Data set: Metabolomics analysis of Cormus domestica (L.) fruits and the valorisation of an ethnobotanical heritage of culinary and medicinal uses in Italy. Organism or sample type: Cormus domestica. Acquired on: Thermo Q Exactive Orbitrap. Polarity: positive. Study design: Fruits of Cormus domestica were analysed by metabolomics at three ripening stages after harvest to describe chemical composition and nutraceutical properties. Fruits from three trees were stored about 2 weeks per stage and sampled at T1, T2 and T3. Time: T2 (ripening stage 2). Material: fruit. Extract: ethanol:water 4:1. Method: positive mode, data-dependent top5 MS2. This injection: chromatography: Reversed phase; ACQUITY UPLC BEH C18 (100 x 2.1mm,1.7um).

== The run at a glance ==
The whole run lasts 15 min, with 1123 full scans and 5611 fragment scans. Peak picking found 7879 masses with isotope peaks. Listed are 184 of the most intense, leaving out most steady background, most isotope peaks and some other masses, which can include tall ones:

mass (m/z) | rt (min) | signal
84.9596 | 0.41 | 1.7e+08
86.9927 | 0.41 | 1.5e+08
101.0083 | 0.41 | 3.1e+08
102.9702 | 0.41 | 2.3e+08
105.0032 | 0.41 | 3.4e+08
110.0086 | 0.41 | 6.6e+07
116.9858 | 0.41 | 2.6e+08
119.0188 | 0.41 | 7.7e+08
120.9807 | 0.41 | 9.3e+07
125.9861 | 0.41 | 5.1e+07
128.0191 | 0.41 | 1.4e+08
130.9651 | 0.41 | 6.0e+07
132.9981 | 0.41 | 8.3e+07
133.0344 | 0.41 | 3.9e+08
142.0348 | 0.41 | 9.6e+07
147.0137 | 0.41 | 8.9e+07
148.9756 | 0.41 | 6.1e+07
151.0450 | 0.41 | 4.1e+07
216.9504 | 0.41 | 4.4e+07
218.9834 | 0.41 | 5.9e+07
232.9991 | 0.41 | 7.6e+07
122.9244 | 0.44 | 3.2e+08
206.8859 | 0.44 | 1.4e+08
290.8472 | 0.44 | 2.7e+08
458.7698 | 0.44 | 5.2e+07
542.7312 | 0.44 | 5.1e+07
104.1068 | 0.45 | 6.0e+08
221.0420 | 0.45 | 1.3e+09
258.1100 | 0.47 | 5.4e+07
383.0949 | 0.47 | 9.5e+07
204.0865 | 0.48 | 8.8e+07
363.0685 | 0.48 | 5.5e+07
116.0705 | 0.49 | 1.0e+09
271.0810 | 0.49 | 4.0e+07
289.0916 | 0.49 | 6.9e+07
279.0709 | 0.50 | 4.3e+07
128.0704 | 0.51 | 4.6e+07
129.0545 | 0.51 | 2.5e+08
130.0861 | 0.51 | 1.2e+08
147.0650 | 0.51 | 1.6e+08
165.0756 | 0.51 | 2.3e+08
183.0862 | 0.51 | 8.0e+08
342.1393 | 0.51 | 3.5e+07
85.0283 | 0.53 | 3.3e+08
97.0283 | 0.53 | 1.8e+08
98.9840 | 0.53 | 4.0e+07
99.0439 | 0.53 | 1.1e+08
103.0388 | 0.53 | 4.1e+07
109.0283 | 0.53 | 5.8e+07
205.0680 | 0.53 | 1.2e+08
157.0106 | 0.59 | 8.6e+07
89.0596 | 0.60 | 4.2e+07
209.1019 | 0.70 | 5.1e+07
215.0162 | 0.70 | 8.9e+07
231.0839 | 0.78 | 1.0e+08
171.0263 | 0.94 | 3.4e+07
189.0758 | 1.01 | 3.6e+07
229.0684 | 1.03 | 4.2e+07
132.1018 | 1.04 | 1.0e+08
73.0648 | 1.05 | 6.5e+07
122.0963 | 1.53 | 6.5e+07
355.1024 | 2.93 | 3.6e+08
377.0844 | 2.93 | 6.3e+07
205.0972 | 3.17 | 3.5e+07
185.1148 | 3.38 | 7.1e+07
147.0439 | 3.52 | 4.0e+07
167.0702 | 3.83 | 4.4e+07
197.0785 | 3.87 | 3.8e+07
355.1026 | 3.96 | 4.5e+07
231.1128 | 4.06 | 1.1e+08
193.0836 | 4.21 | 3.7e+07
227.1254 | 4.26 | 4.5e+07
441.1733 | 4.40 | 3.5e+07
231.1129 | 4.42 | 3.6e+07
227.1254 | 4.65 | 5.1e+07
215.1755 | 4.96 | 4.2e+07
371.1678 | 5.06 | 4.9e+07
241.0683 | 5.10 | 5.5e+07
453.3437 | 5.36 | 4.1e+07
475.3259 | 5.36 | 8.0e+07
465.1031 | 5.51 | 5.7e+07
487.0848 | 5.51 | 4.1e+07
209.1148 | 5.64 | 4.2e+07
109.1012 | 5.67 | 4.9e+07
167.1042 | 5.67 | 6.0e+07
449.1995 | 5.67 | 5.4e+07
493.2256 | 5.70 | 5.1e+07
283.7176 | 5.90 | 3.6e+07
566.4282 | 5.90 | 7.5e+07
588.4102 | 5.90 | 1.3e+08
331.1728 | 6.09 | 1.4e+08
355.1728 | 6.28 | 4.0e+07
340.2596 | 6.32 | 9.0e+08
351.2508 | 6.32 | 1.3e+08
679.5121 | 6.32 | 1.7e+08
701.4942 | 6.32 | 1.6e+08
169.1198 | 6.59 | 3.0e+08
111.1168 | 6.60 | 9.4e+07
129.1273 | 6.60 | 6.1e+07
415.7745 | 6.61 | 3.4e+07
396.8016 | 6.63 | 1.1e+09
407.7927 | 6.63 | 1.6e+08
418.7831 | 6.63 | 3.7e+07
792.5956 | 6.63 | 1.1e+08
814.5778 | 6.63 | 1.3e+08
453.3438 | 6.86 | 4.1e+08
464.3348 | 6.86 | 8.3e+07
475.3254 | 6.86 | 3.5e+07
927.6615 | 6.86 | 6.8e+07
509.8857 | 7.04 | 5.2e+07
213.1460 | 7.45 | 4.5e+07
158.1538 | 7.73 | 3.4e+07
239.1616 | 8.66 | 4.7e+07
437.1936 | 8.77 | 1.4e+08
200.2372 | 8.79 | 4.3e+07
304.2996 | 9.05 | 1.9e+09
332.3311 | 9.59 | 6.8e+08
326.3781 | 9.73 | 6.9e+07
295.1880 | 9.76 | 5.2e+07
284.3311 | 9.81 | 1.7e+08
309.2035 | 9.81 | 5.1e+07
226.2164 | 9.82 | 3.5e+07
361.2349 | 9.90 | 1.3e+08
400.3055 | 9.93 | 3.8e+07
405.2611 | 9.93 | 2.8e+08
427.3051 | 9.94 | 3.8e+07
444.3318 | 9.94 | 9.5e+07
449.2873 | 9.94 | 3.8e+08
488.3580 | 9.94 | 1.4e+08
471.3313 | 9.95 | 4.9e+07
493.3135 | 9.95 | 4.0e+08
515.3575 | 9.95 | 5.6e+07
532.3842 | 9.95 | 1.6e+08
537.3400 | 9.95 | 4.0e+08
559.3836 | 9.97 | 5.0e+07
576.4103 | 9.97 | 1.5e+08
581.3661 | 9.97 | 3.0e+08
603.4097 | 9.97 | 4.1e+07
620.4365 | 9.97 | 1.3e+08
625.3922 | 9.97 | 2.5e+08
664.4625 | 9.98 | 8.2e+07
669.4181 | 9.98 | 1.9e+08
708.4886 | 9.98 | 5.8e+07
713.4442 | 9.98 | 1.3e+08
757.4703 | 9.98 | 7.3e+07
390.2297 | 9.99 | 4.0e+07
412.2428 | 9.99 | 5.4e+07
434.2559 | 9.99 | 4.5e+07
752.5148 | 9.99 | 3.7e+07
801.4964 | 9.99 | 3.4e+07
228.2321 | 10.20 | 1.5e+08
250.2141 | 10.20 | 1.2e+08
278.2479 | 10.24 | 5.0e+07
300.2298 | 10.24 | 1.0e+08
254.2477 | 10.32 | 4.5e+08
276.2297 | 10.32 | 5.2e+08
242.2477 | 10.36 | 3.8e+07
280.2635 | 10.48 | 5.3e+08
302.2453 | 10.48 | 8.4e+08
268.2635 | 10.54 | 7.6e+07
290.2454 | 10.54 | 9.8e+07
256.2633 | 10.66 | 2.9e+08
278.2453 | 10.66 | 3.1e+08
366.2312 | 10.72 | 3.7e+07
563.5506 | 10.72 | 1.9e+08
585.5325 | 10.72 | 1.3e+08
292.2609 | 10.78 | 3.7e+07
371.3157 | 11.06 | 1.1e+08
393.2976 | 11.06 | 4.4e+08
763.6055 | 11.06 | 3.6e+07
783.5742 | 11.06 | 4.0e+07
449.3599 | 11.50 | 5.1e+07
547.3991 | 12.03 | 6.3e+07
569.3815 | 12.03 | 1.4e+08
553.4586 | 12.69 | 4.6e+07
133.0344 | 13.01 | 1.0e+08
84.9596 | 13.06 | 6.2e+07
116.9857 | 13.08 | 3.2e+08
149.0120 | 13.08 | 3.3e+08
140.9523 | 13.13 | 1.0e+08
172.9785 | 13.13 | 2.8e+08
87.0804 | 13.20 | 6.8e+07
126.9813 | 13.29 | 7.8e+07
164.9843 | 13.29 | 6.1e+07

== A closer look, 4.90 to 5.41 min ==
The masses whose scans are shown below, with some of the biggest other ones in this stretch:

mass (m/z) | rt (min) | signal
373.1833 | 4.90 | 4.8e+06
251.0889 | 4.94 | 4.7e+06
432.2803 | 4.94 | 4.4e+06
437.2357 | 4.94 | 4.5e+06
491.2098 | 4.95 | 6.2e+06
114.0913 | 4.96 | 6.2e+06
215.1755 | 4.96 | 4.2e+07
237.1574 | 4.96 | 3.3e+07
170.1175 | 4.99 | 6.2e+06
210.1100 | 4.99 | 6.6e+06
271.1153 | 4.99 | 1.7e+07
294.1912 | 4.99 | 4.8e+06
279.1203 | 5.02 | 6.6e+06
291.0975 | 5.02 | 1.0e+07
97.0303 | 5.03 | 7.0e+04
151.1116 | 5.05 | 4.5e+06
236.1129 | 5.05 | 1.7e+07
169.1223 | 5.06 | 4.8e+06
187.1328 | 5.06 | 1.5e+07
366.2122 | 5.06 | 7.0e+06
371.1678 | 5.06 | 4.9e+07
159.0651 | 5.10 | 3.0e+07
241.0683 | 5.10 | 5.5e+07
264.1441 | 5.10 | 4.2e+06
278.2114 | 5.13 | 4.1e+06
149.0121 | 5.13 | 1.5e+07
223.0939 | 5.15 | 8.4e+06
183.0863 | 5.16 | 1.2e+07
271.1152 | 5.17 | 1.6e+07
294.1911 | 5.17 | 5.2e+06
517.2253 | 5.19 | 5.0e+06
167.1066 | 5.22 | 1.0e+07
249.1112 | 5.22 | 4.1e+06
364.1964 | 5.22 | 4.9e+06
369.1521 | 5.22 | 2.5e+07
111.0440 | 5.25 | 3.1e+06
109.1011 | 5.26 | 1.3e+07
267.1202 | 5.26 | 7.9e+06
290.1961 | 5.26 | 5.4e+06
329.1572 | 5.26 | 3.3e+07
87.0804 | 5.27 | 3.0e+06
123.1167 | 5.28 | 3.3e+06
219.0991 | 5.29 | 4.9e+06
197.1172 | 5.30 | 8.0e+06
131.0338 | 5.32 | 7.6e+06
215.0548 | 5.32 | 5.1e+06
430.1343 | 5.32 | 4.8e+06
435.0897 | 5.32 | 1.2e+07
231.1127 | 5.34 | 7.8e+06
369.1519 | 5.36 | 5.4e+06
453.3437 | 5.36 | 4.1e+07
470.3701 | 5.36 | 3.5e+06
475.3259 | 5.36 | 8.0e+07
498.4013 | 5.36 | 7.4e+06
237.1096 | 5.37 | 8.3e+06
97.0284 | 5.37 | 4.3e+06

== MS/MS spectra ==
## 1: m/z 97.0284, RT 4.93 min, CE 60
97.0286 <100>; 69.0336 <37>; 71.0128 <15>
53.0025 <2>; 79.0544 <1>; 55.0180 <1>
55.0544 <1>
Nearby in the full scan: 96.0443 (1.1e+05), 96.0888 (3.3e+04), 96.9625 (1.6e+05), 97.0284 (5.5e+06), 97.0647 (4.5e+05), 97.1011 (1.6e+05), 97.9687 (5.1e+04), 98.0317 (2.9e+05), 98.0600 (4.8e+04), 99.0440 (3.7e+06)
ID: Ion formula C5H5O2+; adduct and structure open. (p = 1.00).
Peaks:
  97.0286 C5H5O2+ precursor
  71.0128 C3H3O2+
  69.0336 C4H5O+
  53.0025 C3HO+

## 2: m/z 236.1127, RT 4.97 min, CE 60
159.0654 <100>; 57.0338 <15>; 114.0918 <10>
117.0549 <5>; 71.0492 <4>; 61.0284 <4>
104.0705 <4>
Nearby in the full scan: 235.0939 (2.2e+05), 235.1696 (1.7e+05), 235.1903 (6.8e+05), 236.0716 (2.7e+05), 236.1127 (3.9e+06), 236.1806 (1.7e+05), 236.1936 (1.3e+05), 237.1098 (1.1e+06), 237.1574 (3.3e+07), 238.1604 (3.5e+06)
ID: C9H18NO6+; most likely C9H14O6 as [M+NH4]+. No structure assigned. (p = 0.96).
Peaks:
  159.0654 C7H11O4+
  117.0549 C5H9O3+
  71.0492 C4H7O+
  57.0338 C3H5O+

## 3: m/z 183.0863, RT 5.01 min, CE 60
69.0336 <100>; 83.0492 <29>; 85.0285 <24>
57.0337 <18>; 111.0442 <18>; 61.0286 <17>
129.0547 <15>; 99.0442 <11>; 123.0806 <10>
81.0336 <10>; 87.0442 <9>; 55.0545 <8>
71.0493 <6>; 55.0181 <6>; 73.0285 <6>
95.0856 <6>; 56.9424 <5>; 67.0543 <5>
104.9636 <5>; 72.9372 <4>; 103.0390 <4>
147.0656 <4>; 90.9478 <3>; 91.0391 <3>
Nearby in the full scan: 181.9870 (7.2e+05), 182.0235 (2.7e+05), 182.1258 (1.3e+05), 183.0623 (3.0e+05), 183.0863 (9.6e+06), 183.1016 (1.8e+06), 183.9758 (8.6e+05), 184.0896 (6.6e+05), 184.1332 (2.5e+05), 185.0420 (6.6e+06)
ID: Tentative: Mannitol (C6H14O6, [M+H]+), OCC(O)C(O)C(O)C(O)CO, or a close isomer.
Peaks:
  147.0656 C6H11O4+
  129.0547 C6H9O3+
  111.0442 C6H7O2+
  103.0390 C4H7O3+
  99.0442 C5H7O2+
  91.0391 C3H7O3+
  87.0442 C4H7O2+
  85.0285 C4H5O2+
  83.0492 C5H7O+
  81.0336 C5H5O+
  73.0285 C3H5O2+
  71.0493 C4H7O+
  69.0336 C4H5O+
  67.0543 C5H7+
  61.0286 C2H5O2+
  57.0337 C3H5O+
  55.0545 C4H7+
  55.0181 C3H3O+

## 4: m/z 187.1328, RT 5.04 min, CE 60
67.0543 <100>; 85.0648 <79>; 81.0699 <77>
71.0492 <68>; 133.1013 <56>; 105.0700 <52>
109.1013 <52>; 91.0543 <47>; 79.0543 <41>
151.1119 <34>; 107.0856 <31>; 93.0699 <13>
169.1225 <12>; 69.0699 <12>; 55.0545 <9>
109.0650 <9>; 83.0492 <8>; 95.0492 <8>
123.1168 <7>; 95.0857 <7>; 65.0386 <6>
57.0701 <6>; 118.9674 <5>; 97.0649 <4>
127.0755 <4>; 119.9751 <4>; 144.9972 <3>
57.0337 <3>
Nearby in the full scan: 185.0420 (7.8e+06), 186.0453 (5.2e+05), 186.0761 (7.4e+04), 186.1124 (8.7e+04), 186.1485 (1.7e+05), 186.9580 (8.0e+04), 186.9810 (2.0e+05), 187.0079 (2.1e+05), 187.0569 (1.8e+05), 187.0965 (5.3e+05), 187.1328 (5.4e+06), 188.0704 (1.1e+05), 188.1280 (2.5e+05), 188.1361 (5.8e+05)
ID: Ion formula C10H19O3+; adduct and structure open. (p = 0.94).
Peaks:
  169.1225 C10H17O2+
  151.1119 C10H15O+
  133.1013 C10H13+
  127.0755 C7H11O2+
  123.1168 C9H15+
  109.1013 C8H13+
  109.0650 C7H9O+
  107.0856 C8H11+
  105.0700 C8H9+
  97.0649 C6H9O+
  95.0857 C7H11+
  95.0492 C6H7O+
  93.0699 C7H9+
  91.0543 C7H7+
  85.0648 C5H9O+
  83.0492 C5H7O+
  81.0699 C6H9+
  79.0543 C6H7+
  71.0492 C4H7O+
  69.0699 C5H9+
  67.0543 C5H7+
  65.0386 C5H5+
  57.0701 C4H9+
  55.0545 C4H7+

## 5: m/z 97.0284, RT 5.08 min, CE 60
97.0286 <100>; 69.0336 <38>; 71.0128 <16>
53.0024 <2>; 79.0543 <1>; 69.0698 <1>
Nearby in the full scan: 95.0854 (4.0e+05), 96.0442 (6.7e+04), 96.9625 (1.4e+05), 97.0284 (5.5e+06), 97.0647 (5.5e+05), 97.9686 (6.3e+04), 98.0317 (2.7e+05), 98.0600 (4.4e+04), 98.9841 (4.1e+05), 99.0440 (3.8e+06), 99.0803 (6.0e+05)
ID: Ion formula C5H5O2+; adduct and structure open. (p = 1.00).
Peaks:
  97.0286 C5H5O2+ precursor
  71.0128 C3H3O2+
  69.0336 C4H5O+
  53.0024 C3HO+

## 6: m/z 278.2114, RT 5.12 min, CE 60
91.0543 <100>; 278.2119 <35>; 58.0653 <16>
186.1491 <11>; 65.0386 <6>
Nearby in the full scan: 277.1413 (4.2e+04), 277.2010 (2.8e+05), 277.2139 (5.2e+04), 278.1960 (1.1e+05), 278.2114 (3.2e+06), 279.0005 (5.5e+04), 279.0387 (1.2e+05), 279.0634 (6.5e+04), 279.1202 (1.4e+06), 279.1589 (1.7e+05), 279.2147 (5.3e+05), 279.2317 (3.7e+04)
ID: C17H28NO2+; most likely C17H28NO2 as [M]+. No structure assigned. (p = 0.91). Class: Benzene and substituted derivatives.
Structure candidates for C17H28NO2 [M]+, most likely first:
  C[N+](C)(CCCCCCCC(=O)O)Cc1ccccc1 (in silico): 0.24
  something else: 0.76
Peaks:
  278.2119 C17H28NO2+ precursor
  186.1491 C10H20NO2+
  91.0543 C7H7+
  65.0386 C5H5+
  58.0653 C3H8N+

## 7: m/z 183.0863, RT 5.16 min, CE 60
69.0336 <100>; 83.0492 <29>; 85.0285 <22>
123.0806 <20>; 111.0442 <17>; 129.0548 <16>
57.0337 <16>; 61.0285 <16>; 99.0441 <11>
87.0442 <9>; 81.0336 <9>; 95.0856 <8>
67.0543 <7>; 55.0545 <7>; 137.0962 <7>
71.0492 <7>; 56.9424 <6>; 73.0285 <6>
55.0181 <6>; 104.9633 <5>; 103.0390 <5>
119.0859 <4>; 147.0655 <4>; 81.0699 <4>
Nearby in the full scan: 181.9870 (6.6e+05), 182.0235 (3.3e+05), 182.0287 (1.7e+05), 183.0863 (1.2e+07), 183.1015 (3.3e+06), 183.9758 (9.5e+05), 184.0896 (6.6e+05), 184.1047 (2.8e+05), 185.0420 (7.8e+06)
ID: [M+H]+ of C6H14O6. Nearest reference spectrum Mannitol, OCC(O)C(O)C(O)C(O)CO; the fit is partial, so an isomer is as likely.
Peaks:
  147.0655 C6H11O4+
  129.0548 C6H9O3+
  111.0442 C6H7O2+
  103.0390 C4H7O3+
  99.0441 C5H7O2+
  87.0442 C4H7O2+
  85.0285 C4H5O2+
  83.0492 C5H7O+
  81.0336 C5H5O+
  73.0285 C3H5O2+
  71.0492 C4H7O+
  69.0336 C4H5O+
  67.0543 C5H7+
  61.0285 C2H5O2+
  57.0337 C3H5O+
  55.0545 C4H7+
  55.0181 C3H3O+

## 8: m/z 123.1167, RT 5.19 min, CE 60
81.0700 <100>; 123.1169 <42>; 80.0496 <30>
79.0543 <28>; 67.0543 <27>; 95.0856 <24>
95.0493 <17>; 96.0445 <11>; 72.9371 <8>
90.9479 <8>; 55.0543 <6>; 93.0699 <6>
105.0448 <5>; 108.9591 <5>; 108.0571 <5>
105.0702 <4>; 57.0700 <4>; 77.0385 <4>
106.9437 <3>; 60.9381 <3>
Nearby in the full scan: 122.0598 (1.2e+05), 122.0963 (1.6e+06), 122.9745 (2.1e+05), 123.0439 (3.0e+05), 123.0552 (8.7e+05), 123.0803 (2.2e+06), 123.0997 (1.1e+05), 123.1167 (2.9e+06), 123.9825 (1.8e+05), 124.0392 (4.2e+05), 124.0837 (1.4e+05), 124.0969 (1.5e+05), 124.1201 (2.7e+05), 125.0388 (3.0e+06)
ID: Ion formula C9H15+; adduct and structure open. (p = 1.00).
Peaks:
  123.1169 C9H15+ precursor
  95.0856 C7H11+
  93.0699 C7H9+
  81.0700 C6H9+
  79.0543 C6H7+
  67.0543 C5H7+
  55.0543 C4H7+

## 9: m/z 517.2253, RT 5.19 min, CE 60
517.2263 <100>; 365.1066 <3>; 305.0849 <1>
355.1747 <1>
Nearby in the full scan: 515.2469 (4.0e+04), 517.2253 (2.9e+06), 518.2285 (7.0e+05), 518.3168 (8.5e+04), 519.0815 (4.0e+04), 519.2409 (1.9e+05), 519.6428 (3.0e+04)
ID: C22H38NaO12+; most likely C22H38O12 as [M+Na]+. No structure assigned. (p = 0.99).
Peaks:
  517.2263 C22H38NaO12+ precursor
  365.1066 C12H22NaO11+
  355.1747 C18H27O7+
  305.0849 C10H18NaO9+

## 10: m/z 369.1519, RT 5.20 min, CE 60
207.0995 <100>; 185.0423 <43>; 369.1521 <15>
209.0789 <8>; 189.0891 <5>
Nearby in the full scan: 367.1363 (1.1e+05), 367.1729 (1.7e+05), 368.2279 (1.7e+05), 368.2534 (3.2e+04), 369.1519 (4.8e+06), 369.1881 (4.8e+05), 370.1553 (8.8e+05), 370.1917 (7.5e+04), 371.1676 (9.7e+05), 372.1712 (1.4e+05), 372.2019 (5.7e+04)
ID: C16H26NaO8+; most likely C16H26O8 as [M+Na]+. No structure assigned. (p = 1.00).
Peaks:
  369.1521 C16H26NaO8+ precursor
  209.0789 C9H14NaO4+
  207.0995 C10H16NaO3+
  189.0891 C10H14NaO2+
  185.0423 C6H10NaO5+

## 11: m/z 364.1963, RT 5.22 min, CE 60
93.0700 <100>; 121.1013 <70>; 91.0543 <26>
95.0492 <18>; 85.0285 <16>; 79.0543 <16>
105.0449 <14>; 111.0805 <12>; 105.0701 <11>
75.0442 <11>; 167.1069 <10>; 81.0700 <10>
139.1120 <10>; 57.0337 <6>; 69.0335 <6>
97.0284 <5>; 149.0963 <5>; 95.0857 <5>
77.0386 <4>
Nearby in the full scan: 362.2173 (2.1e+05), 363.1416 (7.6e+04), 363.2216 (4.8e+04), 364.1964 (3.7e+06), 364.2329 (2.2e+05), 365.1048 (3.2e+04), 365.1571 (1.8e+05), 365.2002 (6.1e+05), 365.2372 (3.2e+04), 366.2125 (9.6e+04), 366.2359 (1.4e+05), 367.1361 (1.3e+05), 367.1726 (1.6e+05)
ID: Appears at about the same time as scan 10, and together they fit one molecule, C16H26O8, as [M+Na]+ there and [M+NH4]+ here. Neutral formula C16H26O8 ([M+NH4]+); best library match [(2S,3R,4S,5S,6R)-3,4,5-trihydroxy-6-(hydroxymethyl)oxan-2-yl] (2E,6E)-8-hydroxy-2,6-dimethylocta-2,6-dienoate, SMILES CC(=CCO)CCC=C(C)C(=O)OC1OC(CO)C(O)C(O)C1O. Isomers are not excluded.
Peaks:
  149.0963 C10H13O+
  139.1120 C9H15O+
  121.1013 C9H13+
  111.0805 C7H11O+
  105.0701 C8H9+
  97.0284 C5H5O2+
  95.0857 C7H11+
  95.0492 C6H7O+
  93.0700 C7H9+
  91.0543 C7H7+
  85.0285 C4H5O2+
  81.0700 C6H9+
  79.0543 C6H7+
  77.0386 C6H5+
  75.0442 C3H7O2+
  69.0335 C4H5O+
  57.0337 C3H5O+

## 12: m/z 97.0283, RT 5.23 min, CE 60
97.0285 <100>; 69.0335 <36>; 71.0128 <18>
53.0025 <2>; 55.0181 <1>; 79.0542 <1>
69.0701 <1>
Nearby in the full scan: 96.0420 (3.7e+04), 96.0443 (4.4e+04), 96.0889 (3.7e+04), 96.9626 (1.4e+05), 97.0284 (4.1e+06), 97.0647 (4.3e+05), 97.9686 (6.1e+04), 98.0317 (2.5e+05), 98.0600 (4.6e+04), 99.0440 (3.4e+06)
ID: Ion formula C5H5O2+; adduct and structure open. (p = 1.00).
Peaks:
  97.0285 C5H5O2+ precursor
  71.0128 C3H3O2+
  69.0335 C4H5O+
  53.0025 C3HO+

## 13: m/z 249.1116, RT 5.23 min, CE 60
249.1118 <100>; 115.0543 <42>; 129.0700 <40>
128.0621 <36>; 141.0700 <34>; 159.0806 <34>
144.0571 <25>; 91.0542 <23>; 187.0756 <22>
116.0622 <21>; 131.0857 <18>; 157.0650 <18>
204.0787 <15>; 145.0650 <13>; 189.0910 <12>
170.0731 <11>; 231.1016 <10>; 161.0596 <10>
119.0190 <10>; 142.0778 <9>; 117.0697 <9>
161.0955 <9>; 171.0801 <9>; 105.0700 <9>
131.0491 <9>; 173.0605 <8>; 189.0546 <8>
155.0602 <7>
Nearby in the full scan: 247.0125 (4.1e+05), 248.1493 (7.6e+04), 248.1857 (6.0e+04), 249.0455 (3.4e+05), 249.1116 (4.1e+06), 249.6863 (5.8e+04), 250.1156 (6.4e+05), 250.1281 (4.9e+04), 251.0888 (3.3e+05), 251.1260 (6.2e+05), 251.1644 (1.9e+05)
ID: Ion formula C14H17O4+; adduct and structure open. (p = 1.00).
Peaks:
  249.1118 C14H17O4+ precursor
  231.1016 C14H15O3+
  204.0787 C12H12O3+•
  189.0910 C12H13O2+
  189.0546 C11H9O3+
  187.0756 C12H11O2+
  173.0605 C11H9O2+
  171.0801 C12H11O+
  170.0731 C12H10O+•
  161.0955 C11H13O+
  161.0596 C10H9O2+
  159.0806 C11H11O+
  157.0650 C11H9O+
  145.0650 C10H9O+
  144.0571 C10H8O+•
  142.0778 C11H10+•
  141.0700 C11H9+
  131.0857 C10H11+
  131.0491 C9H7O+
  129.0700 C10H9+
  128.0621 C10H8+•
  117.0697 C9H9+
  116.0622 C9H8+•
  115.0543 C9H7+
  105.0700 C8H9+
  91.0542 C7H7+

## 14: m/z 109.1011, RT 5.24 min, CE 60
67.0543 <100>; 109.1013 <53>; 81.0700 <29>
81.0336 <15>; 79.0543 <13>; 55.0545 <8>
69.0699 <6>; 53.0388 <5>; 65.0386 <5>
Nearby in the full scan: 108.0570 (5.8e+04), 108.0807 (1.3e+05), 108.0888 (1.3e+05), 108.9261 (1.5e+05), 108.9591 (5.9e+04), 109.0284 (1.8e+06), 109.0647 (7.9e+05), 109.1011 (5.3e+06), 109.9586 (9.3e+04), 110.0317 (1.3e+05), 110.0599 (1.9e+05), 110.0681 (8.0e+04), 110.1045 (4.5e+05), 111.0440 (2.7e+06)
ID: Ion formula C8H13+; adduct and structure open. (p = 1.00).
Peaks:
  109.1013 C8H13+ precursor
  81.0700 C6H9+
  79.0543 C6H7+
  69.0699 C5H9+
  67.0543 C5H7+
  65.0386 C5H5+
  55.0545 C4H7+
  53.0388 C4H5+

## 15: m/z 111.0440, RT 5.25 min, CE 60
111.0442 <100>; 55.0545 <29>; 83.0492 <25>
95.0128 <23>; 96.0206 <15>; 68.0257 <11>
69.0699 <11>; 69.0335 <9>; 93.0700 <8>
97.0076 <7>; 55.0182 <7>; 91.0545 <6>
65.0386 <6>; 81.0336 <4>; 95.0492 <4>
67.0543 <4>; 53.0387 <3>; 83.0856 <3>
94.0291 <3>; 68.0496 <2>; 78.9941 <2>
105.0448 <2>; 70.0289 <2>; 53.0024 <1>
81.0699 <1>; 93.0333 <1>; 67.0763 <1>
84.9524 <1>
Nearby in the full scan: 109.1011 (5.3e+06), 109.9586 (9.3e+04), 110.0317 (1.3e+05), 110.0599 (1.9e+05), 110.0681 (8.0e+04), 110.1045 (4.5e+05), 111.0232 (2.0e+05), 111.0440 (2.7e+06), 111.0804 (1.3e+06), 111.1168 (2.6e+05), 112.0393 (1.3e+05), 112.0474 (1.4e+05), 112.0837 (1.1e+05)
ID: Ion formula C6H7O2+; adduct and structure open. (p = 1.00).
Peaks:
  111.0442 C6H7O2+ precursor
  96.0206 C5H4O2+•
  95.0128 C5H3O2+
  93.0333 C6H5O+
  83.0492 C5H7O+
  81.0336 C5H5O+
  69.0335 C4H5O+
  67.0543 C5H7+
  65.0386 C5H5+
  55.0545 C4H7+
  55.0182 C3H3O+
  53.0387 C4H5+
  53.0024 C3HO+

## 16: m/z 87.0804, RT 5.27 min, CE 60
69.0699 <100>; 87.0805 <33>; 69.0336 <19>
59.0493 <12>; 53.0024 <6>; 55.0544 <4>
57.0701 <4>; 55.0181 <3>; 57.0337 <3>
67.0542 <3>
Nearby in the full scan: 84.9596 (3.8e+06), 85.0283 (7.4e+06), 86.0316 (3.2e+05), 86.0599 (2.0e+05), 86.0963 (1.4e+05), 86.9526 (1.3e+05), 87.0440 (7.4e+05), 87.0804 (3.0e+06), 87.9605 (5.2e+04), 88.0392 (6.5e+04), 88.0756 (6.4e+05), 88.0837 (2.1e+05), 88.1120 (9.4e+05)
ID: C5H11O+; most likely C5H10O as [M+H]+. No structure assigned. (p = 0.99).
Structure candidates for C5H10O [M+H]+, most likely first:
  Cyclopentanol, OC1CCCC1: 0.25
  2-Methyltetrahydrofuran, CC1CCCO1: 0.05
  Isoprenol, C=C(C)CCO: 0.04
  Tetrahydropyran, C1CCOCC1: 0.03
  something else: 0.63
Peaks:
  87.0805 C5H11O+ precursor
  69.0699 C5H9+
  59.0493 C3H7O+
  57.0701 C4H9+
  55.0544 C4H7+

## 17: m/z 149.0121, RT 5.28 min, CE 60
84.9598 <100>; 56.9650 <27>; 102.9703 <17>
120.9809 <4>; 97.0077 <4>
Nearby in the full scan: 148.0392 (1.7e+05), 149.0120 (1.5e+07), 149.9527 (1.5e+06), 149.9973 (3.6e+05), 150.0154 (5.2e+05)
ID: Reads as calcium adduct ion (CaC3H9O4+). (p = 0.72)

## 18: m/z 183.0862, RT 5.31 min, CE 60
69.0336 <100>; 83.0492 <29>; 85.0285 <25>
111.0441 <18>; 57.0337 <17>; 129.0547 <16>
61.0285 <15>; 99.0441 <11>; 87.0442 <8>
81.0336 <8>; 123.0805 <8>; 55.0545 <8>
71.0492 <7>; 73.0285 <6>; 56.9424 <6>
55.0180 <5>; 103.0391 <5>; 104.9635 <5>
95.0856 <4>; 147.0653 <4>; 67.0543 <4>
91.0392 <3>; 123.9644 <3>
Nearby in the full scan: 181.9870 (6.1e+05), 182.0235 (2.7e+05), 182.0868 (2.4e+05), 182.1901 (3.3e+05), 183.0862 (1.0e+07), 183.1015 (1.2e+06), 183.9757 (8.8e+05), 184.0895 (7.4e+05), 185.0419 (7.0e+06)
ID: Tentative: Mannitol (C6H14O6, [M+H]+), OCC(O)C(O)C(O)C(O)CO, or a close isomer.
Peaks:
  147.0653 C6H11O4+
  129.0547 C6H9O3+
  111.0441 C6H7O2+
  103.0391 C4H7O3+
  99.0441 C5H7O2+
  91.0392 C3H7O3+
  87.0442 C4H7O2+
  85.0285 C4H5O2+
  83.0492 C5H7O+
  81.0336 C5H5O+
  73.0285 C3H5O2+
  71.0492 C4H7O+
  69.0336 C4H5O+
  67.0543 C5H7+
  61.0285 C2H5O2+
  57.0337 C3H5O+
  55.0545 C4H7+
  55.0180 C3H3O+

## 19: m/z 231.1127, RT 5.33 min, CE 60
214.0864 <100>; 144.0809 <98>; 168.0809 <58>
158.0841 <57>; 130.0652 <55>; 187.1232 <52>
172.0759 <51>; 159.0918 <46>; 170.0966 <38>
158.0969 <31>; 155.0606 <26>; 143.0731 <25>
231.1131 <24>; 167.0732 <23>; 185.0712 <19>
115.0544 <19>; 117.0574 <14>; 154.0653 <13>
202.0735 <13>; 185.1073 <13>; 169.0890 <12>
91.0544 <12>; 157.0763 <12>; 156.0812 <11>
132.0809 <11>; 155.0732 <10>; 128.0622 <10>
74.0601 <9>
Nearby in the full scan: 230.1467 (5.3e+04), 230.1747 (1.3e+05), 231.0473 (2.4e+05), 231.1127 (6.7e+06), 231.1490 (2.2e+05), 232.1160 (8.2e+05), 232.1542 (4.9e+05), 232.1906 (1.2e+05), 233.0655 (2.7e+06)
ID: C13H15N2O2+; most likely C13H14N2O2 as [M+H]+. No structure assigned. (p = 0.83).
Peaks:
  231.1131 C13H15N2O2+ precursor
  214.0864 C13H12NO2+
  202.0735 C11H10N2O2+•
  187.1232 C12H15N2+
  185.1073 C12H13N2+
  185.0712 C11H9N2O+
  172.0759 C11H10NO+
  170.0966 C12H12N+
  169.0890 C12H11N+•
  168.0809 C12H10N+
  167.0732 C12H9N+•
  159.0918 C10H11N2+
  158.0969 C11H12N+
  158.0841 C10H10N2+•
  157.0763 C10H9N2+
  156.0812 C11H10N+
  155.0732 C11H9N+•
  155.0606 C10H7N2+
  154.0653 C11H8N+
  144.0809 C10H10N+
  143.0731 C10H9N+•
  132.0809 C9H10N+
  130.0652 C9H8N+
  128.0622 C10H8+•
  117.0574 C8H7N+•
  115.0544 C9H7+
  91.0544 C7H7+
  74.0601 C3H8NO+

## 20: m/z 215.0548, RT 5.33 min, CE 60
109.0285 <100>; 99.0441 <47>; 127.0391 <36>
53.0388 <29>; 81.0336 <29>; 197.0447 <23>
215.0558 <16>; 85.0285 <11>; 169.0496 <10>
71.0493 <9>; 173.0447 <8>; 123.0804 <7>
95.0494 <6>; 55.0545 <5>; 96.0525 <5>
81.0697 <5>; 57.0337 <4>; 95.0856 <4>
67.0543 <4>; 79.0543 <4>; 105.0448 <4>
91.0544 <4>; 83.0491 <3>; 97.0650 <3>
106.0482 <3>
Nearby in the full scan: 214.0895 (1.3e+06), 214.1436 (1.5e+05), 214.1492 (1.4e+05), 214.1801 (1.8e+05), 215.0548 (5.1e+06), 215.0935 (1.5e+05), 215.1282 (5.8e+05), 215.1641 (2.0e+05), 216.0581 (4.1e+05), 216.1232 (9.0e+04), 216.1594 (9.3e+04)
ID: C9H11O6+; most likely C9H10O6 as [M+H]+. No structure assigned. (p = 0.71).
Peaks:
  215.0558 C9H11O6+ precursor
  197.0447 C9H9O5+
  173.0447 C7H9O5+
  169.0496 C8H9O4+
  127.0391 C6H7O3+
  109.0285 C6H5O2+
  99.0441 C5H7O2+
  95.0494 C6H7O+
  85.0285 C4H5O2+
  81.0697 C6H9+
  81.0336 C5H5O+
  71.0493 C4H7O+
  57.0337 C3H5O+
  55.0545 C4H7+
  53.0388 C4H5+

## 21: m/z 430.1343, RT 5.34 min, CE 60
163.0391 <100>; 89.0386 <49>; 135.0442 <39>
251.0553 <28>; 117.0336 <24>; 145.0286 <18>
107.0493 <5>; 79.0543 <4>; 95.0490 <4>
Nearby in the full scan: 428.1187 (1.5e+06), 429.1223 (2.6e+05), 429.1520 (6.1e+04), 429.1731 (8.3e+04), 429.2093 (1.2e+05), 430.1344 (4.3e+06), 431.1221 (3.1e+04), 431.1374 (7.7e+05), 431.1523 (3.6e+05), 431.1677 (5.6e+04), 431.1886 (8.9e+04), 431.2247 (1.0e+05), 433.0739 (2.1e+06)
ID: C18H24NO11+; most likely C18H20O11 as [M+NH4]+. No structure assigned. (p = 0.99).
Peaks:
  251.0553 C12H11O6+
  163.0391 C9H7O3+
  145.0286 C9H5O2+
  135.0442 C8H7O2+
  117.0336 C8H5O+
  107.0493 C7H7O+
  89.0386 C7H5+
  79.0543 C6H7+

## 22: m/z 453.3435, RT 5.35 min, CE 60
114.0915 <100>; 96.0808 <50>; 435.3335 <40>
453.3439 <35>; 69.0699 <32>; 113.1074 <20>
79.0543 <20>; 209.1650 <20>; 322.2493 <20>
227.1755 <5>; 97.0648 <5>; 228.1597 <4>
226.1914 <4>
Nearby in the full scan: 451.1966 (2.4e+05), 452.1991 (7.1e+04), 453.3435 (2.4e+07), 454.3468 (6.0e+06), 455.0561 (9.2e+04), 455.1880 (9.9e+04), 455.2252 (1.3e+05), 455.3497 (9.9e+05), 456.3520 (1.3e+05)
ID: Ion formula C24H45N4O4+; adduct and structure open. (p = 0.99).
Peaks:
  453.3439 C24H45N4O4+ precursor
  435.3335 C24H43N4O3+
  322.2493 C18H32N3O2+
  228.1597 C12H22NO3+
  227.1755 C12H23N2O2+
  226.1914 C12H24N3O+
  209.1650 C12H21N2O+
  114.0915 C6H12NO+
  113.1074 C6H13N2+
  97.0648 C6H9O+
  96.0808 C6H10N+
  79.0543 C6H7+
  69.0699 C5H9+

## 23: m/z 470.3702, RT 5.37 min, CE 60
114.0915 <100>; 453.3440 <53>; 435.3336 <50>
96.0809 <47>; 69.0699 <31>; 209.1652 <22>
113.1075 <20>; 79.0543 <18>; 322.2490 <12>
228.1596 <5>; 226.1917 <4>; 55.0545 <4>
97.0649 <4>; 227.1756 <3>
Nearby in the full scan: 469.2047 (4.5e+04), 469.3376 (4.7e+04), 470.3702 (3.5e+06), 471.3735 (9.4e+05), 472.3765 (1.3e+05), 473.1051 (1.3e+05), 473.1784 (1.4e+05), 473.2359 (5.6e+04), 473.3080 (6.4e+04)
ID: Comes out with scan 22, and the two masses fit one molecule, C24H44N4O4, as [M+H]+ there and [M+NH4]+ here. Tentatively O=C1CCCCCNC(=O)CCCCCNC(=O)CCCCCNC(=O)CCCCCN1 (C24H44N4O4, [M+NH4]+). (p = 0.59).
Structure candidates for C24H44N4O4 [M+NH4]+, most likely first:
  O=C1CCCCCNC(=O)CCCCCNC(=O)CCCCCNC(=O)CCCCCN1: 0.59
  something else: 0.41
Peaks:
  453.3440 C24H45N4O4+
  435.3336 C24H43N4O3+
  322.2490 C18H32N3O2+
  228.1596 C12H22NO3+
  226.1917 C12H24N3O+
  209.1652 C12H21N2O+
  114.0915 C6H12NO+
  113.1075 C6H13N2+
  97.0649 C6H9O+
  96.0809 C6H10N+
  79.0543 C6H7+
  69.0699 C5H9+
  55.0545 C4H7+

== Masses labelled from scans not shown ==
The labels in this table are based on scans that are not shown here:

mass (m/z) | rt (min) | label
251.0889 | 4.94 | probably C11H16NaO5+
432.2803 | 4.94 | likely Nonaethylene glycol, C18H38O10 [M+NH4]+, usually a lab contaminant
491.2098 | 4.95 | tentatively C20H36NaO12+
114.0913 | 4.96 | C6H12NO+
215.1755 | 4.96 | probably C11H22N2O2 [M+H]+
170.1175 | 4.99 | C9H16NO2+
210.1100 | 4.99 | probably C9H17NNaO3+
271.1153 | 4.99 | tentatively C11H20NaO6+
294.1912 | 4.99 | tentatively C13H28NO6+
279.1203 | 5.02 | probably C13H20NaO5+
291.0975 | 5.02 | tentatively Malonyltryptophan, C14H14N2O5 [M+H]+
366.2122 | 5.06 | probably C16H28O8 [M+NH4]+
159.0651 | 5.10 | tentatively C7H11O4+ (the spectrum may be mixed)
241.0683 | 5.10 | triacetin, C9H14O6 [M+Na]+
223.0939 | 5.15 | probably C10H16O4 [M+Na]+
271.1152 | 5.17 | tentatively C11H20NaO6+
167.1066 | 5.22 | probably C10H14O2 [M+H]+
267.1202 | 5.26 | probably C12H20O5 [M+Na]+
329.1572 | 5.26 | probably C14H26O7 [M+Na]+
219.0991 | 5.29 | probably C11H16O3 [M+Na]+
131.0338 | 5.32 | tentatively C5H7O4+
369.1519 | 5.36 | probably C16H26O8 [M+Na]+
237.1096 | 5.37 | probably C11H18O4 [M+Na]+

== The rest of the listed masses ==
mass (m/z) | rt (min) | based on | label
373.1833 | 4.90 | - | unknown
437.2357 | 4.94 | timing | probably [M+Na]+ of the molecule that gives 432.2803 (likely Nonaethylene glycol), usually a lab contaminant
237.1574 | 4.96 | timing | probably [M+Na]+ of the molecule that gives 215.1755 (C11H22N2O2)
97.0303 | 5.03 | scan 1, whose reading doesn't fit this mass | unknown
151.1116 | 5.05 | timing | probably [M+H-2H2O]+ of the molecule that gives 187.1328 (C10H18O3)
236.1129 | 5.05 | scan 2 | probably C9H14O6 [M+NH4]+
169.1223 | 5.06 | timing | probably [M+H-H2O]+ of the molecule that gives 187.1328 (C10H18O3)
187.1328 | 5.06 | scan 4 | C10H19O3+, which with 169.1223 and 151.1116 fits [M+H]+ of C10H18O3
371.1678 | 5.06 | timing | probably [M+Na]+ of the molecule that gives 366.2122 (C16H28O8)
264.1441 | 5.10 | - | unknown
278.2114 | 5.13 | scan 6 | probably C17H28NO2 [M]+
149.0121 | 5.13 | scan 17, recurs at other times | probably a calcium adduct ion (perhaps background, or a peak's tail)
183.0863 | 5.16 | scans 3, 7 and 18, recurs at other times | tentatively Mannitol or an isomer, C6H14O6 [M+H]+ (perhaps background, or a peak's tail)
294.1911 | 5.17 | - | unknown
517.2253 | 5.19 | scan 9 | probably C22H38O12 [M+Na]+
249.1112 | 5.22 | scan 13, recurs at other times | C14H17O4+ (perhaps background, or a peak's tail)
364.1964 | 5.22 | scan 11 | putatively [(2S,3R,4S,5S,6R)-3,4,5-trihydroxy-6-(hydroxymethyl)oxan-2-yl] (2E,6E)-8-hydroxy-2,6-dimethylocta-2,6-dienoate or an isomer, C16H26O8 [M+NH4]+
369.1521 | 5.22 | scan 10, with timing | probably [M+Na]+ of the molecule that gives 364.1964 (C16H26O8)
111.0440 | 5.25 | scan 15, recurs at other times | C6H7O2+ (perhaps background, or a peak's tail)
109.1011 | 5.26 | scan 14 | C8H13+
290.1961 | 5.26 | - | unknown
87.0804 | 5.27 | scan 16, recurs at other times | probably C5H10O [M+H]+ (perhaps background, or a peak's tail)
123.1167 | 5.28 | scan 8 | C9H15+
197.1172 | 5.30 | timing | probably [M+H]+ of the molecule that gives 219.0991 (C11H16O3)
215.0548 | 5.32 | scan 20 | probably C9H10O6 [M+H]+
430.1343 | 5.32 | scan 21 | probably C18H20O11 [M+NH4]+
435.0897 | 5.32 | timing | probably [M+Na]+ of the molecule that gives 430.1343 (C18H20O11)
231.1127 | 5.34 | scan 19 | probably C13H14N2O2 [M+H]+
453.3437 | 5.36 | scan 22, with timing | probably [M+H]+ of the molecule that gives 470.3701 (tentatively O=C1CCCCCNC(=O)CCCCCNC(=O)CCCCCNC(=O)CCCCCN1), usually a lab contaminant
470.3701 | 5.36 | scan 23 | tentatively O=C1CCCCCNC(=O)CCCCCNC(=O)CCCCCNC(=O)CCCCCN1, C24H44N4O4 [M+NH4]+, usually a lab contaminant
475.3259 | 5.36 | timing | probably [M+Na]+ of the molecule that gives 470.3701 (tentatively O=C1CCCCCNC(=O)CCCCCNC(=O)CCCCCNC(=O)CCCCCN1), usually a lab contaminant
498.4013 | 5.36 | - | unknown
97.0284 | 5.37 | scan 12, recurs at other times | C5H5O2+ (perhaps background, or a peak's tail)

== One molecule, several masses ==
- At 4.94 min, 2 masses probably come from one molecule, likely Nonaethylene glycol (C18H38O10), usually a lab contaminant: 432.2803 [M+NH4]+ and 437.2357 [M+Na]+.
- At 4.96 min, 2 masses probably come from one molecule, C11H22N2O2: 215.1755 [M+H]+ and 237.1574 [M+Na]+.
- At 5.06 min, 2 masses probably come from one molecule, C16H28O8: 366.2122 [M+NH4]+ and 371.1678 [M+Na]+.
- At 5.06 min, 3 masses probably come from one molecule, C10H18O3: 187.1328 [M+H]+, 169.1223 [M+H-H2O]+ and 151.1116 [M+H-2H2O]+.
- At 5.22 min, 2 masses probably come from one molecule, putatively [(2S,3R,4S,5S,6R)-3,4,5-trihydroxy-6-(hydroxymethyl)oxan-2-yl] (2E,6E)-8-hydroxy-2,6-dimethylocta-2,6-dienoate or an isomer (C16H26O8): 364.1964 [M+NH4]+ and 369.1521 [M+Na]+.
- At 5.29 min, 2 masses probably come from one molecule, C11H16O3: 219.0991 [M+Na]+ and 197.1172 [M+H]+.
- At 5.32 min, 2 masses probably come from one molecule, C18H20O11: 430.1343 [M+NH4]+ and 435.0897 [M+Na]+.
- At 5.36 min, 3 masses probably come from one molecule, tentatively O=C1CCCCCNC(=O)CCCCCNC(=O)CCCCCNC(=O)CCCCCN1 (C24H44N4O4), usually a lab contaminant: 470.3701 [M+NH4]+, 453.3437 [M+H]+ and 475.3259 [M+Na]+.